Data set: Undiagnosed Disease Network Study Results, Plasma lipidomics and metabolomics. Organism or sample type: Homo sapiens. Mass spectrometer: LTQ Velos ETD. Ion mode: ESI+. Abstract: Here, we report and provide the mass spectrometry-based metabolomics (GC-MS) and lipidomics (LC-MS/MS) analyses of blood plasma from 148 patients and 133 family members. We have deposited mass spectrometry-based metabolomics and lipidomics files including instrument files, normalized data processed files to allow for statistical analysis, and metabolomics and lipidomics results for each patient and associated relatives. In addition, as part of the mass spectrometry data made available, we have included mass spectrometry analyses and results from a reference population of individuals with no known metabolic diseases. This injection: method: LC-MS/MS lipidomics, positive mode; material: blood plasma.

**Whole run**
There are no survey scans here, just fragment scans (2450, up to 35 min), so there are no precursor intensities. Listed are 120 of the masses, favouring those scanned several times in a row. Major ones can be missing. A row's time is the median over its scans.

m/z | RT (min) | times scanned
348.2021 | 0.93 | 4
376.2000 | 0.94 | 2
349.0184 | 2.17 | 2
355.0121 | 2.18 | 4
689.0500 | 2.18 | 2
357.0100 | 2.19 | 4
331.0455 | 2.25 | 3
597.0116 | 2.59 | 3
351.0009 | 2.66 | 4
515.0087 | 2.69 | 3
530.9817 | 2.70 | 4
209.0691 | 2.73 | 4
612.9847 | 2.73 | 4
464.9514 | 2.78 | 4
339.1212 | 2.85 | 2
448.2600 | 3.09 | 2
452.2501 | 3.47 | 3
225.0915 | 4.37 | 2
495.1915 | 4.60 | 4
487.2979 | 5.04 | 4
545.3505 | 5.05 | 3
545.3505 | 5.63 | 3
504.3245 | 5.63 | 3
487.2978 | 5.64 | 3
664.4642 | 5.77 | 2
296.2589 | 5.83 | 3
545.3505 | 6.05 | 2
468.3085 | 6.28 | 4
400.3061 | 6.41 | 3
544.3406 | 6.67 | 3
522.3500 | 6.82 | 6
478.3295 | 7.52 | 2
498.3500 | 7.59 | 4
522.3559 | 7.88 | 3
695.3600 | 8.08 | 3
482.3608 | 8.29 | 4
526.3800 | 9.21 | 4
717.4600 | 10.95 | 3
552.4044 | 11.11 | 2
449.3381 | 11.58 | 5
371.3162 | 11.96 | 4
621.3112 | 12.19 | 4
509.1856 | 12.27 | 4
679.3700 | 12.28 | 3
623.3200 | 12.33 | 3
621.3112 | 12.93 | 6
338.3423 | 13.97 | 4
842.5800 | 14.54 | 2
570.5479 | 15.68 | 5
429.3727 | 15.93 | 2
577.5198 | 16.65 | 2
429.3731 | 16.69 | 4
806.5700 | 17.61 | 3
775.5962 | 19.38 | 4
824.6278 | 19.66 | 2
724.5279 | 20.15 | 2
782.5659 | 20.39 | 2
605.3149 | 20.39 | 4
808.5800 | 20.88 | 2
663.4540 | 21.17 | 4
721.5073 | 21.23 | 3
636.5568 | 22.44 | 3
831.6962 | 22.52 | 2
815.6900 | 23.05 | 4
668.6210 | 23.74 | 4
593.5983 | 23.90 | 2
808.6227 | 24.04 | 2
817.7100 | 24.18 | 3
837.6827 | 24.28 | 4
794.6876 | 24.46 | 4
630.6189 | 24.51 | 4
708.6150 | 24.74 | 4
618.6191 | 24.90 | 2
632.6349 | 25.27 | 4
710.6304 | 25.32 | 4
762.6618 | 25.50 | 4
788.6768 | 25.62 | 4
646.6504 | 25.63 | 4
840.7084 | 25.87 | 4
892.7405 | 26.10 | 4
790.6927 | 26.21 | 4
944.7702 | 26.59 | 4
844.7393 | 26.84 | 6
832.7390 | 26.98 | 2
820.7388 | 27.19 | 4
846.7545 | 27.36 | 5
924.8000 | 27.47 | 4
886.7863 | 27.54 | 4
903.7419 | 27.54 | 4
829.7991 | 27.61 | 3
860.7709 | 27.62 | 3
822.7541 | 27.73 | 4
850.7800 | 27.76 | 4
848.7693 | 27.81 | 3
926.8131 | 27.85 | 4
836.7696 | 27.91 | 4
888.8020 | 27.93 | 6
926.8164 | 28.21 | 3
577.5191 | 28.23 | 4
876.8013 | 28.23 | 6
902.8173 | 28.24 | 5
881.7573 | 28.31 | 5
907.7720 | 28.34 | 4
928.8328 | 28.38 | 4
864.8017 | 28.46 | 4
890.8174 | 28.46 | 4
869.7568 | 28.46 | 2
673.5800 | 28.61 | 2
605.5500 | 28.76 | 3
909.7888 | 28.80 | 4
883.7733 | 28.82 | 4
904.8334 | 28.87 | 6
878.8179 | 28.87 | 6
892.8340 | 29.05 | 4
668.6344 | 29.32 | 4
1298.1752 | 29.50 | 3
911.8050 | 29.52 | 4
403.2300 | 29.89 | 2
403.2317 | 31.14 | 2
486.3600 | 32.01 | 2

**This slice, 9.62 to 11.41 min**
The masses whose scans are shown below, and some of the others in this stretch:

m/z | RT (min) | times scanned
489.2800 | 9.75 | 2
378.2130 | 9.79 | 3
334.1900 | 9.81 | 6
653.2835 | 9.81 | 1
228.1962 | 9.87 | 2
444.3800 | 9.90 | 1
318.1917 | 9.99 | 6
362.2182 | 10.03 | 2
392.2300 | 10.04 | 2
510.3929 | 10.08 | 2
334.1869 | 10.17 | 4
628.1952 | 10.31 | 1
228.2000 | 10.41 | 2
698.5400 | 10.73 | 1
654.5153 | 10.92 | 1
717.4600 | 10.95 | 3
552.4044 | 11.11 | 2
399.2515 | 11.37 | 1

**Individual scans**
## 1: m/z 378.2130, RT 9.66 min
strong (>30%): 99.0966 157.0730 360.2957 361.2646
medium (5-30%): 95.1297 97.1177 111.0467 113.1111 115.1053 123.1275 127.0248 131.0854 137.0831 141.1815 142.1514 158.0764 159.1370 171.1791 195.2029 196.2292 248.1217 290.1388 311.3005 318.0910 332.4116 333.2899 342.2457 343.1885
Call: Tentative composition C17H32NO8+. A better scan would help confirm this.

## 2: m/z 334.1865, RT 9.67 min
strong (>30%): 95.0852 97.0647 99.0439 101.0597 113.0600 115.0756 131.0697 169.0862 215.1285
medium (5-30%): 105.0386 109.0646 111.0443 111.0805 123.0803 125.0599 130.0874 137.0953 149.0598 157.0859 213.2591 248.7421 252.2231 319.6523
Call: Tentative composition C15H28NO7+. The call may need more than this one scan.
Peak formulas, by exact mass:
- m/z 95.0852 C7H11+
- m/z 97.0647 C6H9O+
- m/z 99.0439 C5H7O2+
- m/z 101.0597 C5H9O2+
- m/z 109.0646 C7H9O+
- m/z 111.0443 C6H7O2+
- m/z 111.0805 C7H11O+
- m/z 113.0600 C6H9O2+
- m/z 115.0756 C6H11O2+
- m/z 123.0803 C8H11O+
- m/z 125.0599 C7H9O2+
- m/z 131.0697 C6H11O3+
- m/z 137.0953 C9H13O+ (C6H15NO6 lost)
- m/z 149.0598 C9H9O2+
- m/z 157.0859 C8H13O3+ (C7H15NO4 lost)
- m/z 169.0862 C9H13O3+ (C6H15NO4 lost)
- m/z 215.1285 C11H19O4+ (C4H9NO3 lost)

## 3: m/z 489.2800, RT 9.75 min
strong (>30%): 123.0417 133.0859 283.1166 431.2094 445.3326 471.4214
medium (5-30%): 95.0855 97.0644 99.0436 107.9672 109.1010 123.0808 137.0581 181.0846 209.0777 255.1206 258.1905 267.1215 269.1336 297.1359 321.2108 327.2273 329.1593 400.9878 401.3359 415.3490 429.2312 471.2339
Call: Tentative composition C26H42NaO7+. A better scan would help confirm this.

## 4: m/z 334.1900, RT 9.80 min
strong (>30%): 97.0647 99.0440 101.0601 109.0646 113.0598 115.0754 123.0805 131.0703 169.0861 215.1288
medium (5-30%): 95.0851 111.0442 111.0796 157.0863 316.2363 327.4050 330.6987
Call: Fragments with one fitting formula: 157.0863 C8H13O3+, 123.0805 C8H11O+, 115.0754 C6H11O2+, 113.0598 C6H9O2+, 111.0442 C6H7O2+, 101.0601 C5H9O2+, 95.0851 C7H11+.

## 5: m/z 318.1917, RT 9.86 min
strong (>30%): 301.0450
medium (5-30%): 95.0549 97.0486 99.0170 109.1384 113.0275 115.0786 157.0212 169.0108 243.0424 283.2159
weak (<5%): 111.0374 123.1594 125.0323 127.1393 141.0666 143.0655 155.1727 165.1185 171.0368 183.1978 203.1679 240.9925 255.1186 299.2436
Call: The ion is C15H28NO6+. A better scan would help confirm this. Some main peaks are unassigned, so the spectrum may be mixed.

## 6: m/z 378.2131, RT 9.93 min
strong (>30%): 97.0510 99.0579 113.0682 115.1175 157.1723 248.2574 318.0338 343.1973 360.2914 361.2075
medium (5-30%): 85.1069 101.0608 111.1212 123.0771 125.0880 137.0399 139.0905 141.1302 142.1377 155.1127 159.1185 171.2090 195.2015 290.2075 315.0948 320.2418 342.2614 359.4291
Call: Tentative composition C17H32NO8+. A better scan would help confirm this.

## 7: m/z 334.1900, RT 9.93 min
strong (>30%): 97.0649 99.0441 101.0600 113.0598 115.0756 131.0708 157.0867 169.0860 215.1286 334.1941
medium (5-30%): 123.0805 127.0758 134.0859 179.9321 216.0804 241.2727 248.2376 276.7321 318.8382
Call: Fragments with one fitting formula: 157.0867 C8H13O3+, 131.0708 C6H11O3+, 127.0758 C7H11O2+, 115.0756 C6H11O2+, 113.0598 C6H9O2+, 101.0600 C5H9O2+, 99.0441 C5H7O2+, 97.0649 C6H9O+.

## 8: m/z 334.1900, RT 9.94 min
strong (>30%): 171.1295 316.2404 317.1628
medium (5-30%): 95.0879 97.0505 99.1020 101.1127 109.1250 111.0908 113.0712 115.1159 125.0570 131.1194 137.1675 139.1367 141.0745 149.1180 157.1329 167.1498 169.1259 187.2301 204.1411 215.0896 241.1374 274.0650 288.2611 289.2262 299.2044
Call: Mass differences fit NH3 to 317.1628. Fragments with one fitting formula: 149.1180 C7H17O3+, 113.0712 C5H9N2O+, 97.0505 C3H5N4+.

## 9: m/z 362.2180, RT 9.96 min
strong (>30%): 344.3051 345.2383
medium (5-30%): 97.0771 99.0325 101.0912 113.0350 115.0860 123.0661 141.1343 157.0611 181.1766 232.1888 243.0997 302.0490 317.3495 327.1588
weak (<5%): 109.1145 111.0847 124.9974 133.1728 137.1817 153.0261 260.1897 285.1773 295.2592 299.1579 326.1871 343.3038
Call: Tentative composition C17H32NO7+. A better scan would help confirm this.

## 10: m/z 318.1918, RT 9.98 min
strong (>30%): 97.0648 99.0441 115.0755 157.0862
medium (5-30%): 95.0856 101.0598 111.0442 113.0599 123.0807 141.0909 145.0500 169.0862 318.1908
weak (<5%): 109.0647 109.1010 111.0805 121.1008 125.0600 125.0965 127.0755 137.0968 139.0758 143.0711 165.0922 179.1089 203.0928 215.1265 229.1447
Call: C15H28NO6+; most likely C15H24O6 as [M+NH4]+. No structure assigned.
Candidates for C15H24O6 [M+NH4]+, with the chance of each:
- CC=COC1C(C2COC(C)(C)O2)OC2OC(C)(C)OC21, p=0.11
- something else, p=0.89
Peak formulas, by exact mass:
- m/z 95.0856 C7H11+
- m/z 97.0648 C6H9O+
- m/z 99.0441 C5H7O2+
- m/z 101.0598 C5H9O2+
- m/z 109.0647 C7H9O+
- m/z 111.0442 C6H7O2+
- m/z 111.0805 C7H11O+
- m/z 113.0599 C6H9O2+
- m/z 115.0755 C6H11O2+
- m/z 123.0807 C8H11O+ (C7H17NO5 lost)
- m/z 125.0600 C7H9O2+ (C8H19NO4 lost)
- m/z 127.0755 C7H11O2+ (C8H17NO4 lost)
- m/z 137.0968 C9H13O+ (C6H15NO5 lost)
- m/z 141.0909 C8H13O2+ (C7H15NO4 lost)
- m/z 145.0500 C6H9O4+ (C9H19NO2 lost)
- m/z 157.0862 C8H13O3+ (C7H15NO3 lost)
- m/z 169.0862 C9H13O3+ (C6H15NO3 lost)
- m/z 318.1908 precursor

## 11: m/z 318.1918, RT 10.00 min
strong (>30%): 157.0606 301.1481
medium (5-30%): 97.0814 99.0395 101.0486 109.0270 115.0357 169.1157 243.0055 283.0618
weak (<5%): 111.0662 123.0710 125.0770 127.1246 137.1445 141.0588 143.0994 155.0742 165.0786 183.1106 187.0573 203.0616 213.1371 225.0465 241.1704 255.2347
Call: The ion is C15H28NO6+. A better scan would help confirm this. Some main peaks are unassigned, so the spectrum may be mixed.

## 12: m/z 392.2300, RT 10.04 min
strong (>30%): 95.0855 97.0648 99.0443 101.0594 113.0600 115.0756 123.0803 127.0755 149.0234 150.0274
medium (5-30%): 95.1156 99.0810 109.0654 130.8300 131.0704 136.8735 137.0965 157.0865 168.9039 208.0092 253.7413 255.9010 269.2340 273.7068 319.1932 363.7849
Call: Fragments with one fitting formula: 157.0865 C8H13O3+, 137.0965 C9H13O+, 131.0704 C6H11O3+, 127.0755 C7H11O2+, 115.0756 C6H11O2+, 113.0600 C6H9O2+, 109.0654 C7H9O+, 99.0810 C6H11O+, 99.0443 C5H7O2+, 97.0648 C6H9O+, 95.0855 C7H11+.

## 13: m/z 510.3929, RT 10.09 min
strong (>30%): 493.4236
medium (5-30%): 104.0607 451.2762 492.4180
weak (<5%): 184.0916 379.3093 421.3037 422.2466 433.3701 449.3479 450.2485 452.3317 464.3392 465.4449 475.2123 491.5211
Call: Tentative composition C26H57NO6P+. A better scan would help confirm this.

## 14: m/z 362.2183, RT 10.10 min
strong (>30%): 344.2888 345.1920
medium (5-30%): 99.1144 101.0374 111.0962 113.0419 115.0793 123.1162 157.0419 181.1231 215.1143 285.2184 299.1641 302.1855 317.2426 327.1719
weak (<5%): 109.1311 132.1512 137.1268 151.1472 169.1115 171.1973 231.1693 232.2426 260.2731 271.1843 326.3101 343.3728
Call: Tentative composition C17H32NO7+. A better scan would help confirm this.
Peak formulas, by exact mass:
- m/z 123.1162 C9H15+
- m/z 181.1231 C11H17O2+ (C6H15NO5 lost)
- m/z 345.1920 C17H29O7+ (NH3 lost)

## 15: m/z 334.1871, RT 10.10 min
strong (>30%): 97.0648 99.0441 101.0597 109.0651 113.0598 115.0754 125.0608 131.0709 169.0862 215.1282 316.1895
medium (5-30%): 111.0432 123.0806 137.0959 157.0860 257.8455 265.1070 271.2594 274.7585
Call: Tentative composition C15H28NO7+. The call may need more than this one scan.
Peak formulas, by exact mass:
- m/z 97.0648 C6H9O+
- m/z 99.0441 C5H7O2+
- m/z 101.0597 C5H9O2+
- m/z 109.0651 C7H9O+
- m/z 113.0598 C6H9O2+
- m/z 115.0754 C6H11O2+
- m/z 123.0806 C8H11O+
- m/z 125.0608 C7H9O2+
- m/z 131.0709 C6H11O3+
- m/z 137.0959 C9H13O+ (C6H15NO6 lost)
- m/z 157.0860 C8H13O3+ (C7H15NO4 lost)
- m/z 169.0862 C9H13O3+ (C6H15NO4 lost)
- m/z 215.1282 C11H19O4+ (C4H9NO3 lost)

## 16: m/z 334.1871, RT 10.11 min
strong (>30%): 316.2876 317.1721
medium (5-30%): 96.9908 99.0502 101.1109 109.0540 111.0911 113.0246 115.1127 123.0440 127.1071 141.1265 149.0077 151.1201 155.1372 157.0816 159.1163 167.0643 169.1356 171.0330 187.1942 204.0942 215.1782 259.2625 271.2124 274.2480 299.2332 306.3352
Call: Fragments with one fitting formula: 159.1163 C12H15+, 115.1127 C7H15O+, 111.0911 C6H11N2+.

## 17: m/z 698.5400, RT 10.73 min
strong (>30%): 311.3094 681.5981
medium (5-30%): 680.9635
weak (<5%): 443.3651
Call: Tentative composition C36H76NO11+. A better scan would help confirm this. Some main peaks are unassigned, so the spectrum may be mixed.

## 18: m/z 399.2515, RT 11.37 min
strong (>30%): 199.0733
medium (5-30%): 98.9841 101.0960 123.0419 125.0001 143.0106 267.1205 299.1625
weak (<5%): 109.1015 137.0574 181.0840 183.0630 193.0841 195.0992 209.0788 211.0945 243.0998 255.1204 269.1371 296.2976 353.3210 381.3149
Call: [M+H]+ of C18H39O7P, probably Tri(butoxyethyl)phosphate, CCCCOCCOP(=O)(OCCOCCCC)OCCOCCCC. Likely class: Organic phosphoric acids and derivatives.
Candidates for C18H39O7P [M+H]+, with the chance of each:
- Tri(butoxyethyl)phosphate, CCCCOCCOP(=O)(OCCOCCCC)OCCOCCCC, p=0.89
- something else, p=0.11
Peak formulas, by exact mass:
- m/z 98.9841 H4O4P+
- m/z 101.0960 C6H13O+ (piece *CCOCCCC)
- m/z 125.0001 C2H6O4P+
- m/z 143.0106 C2H8O5P+
- m/z 199.0733 C6H16O5P+
- m/z 243.0998 C8H20O6P+ (C10H20O lost)
- m/z 299.1625 C12H28O6P+ (piece *OP(=O)(OCCOCCCC)OCCOCCCC)

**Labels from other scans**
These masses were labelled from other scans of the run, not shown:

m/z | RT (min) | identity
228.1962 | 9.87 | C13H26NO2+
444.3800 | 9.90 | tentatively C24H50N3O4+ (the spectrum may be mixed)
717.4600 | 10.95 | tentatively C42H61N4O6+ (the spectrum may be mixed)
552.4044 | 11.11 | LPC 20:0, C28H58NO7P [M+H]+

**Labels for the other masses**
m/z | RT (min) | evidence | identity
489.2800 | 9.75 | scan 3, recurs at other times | tentatively C26H42NaO7+ (perhaps background, or a peak's tail)
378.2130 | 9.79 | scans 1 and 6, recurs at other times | tentatively C17H32NO8+ (perhaps background, or a peak's tail)
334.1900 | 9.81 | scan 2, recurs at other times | tentatively C15H28NO7+ (perhaps background, or a peak's tail)
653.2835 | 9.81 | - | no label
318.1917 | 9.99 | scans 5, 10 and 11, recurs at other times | probably C15H24O6 [M+NH4]+ (perhaps background, or a peak's tail)
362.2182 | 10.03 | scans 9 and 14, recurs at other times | tentatively C17H32NO7+ (perhaps background, or a peak's tail)
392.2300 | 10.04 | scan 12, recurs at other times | no label (perhaps background, or a peak's tail)
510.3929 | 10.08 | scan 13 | tentatively C26H57NO6P+
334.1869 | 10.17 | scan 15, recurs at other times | tentatively C15H28NO7+ (perhaps background, or a peak's tail)
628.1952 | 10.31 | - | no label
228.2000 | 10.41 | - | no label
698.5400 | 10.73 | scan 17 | tentatively C36H76NO11+ (the spectrum may be mixed)
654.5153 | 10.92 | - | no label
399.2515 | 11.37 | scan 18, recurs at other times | likely Tri(butoxyethyl)phosphate, C18H39O7P [M+H]+, usually a lab contaminant (perhaps background, or a peak's tail)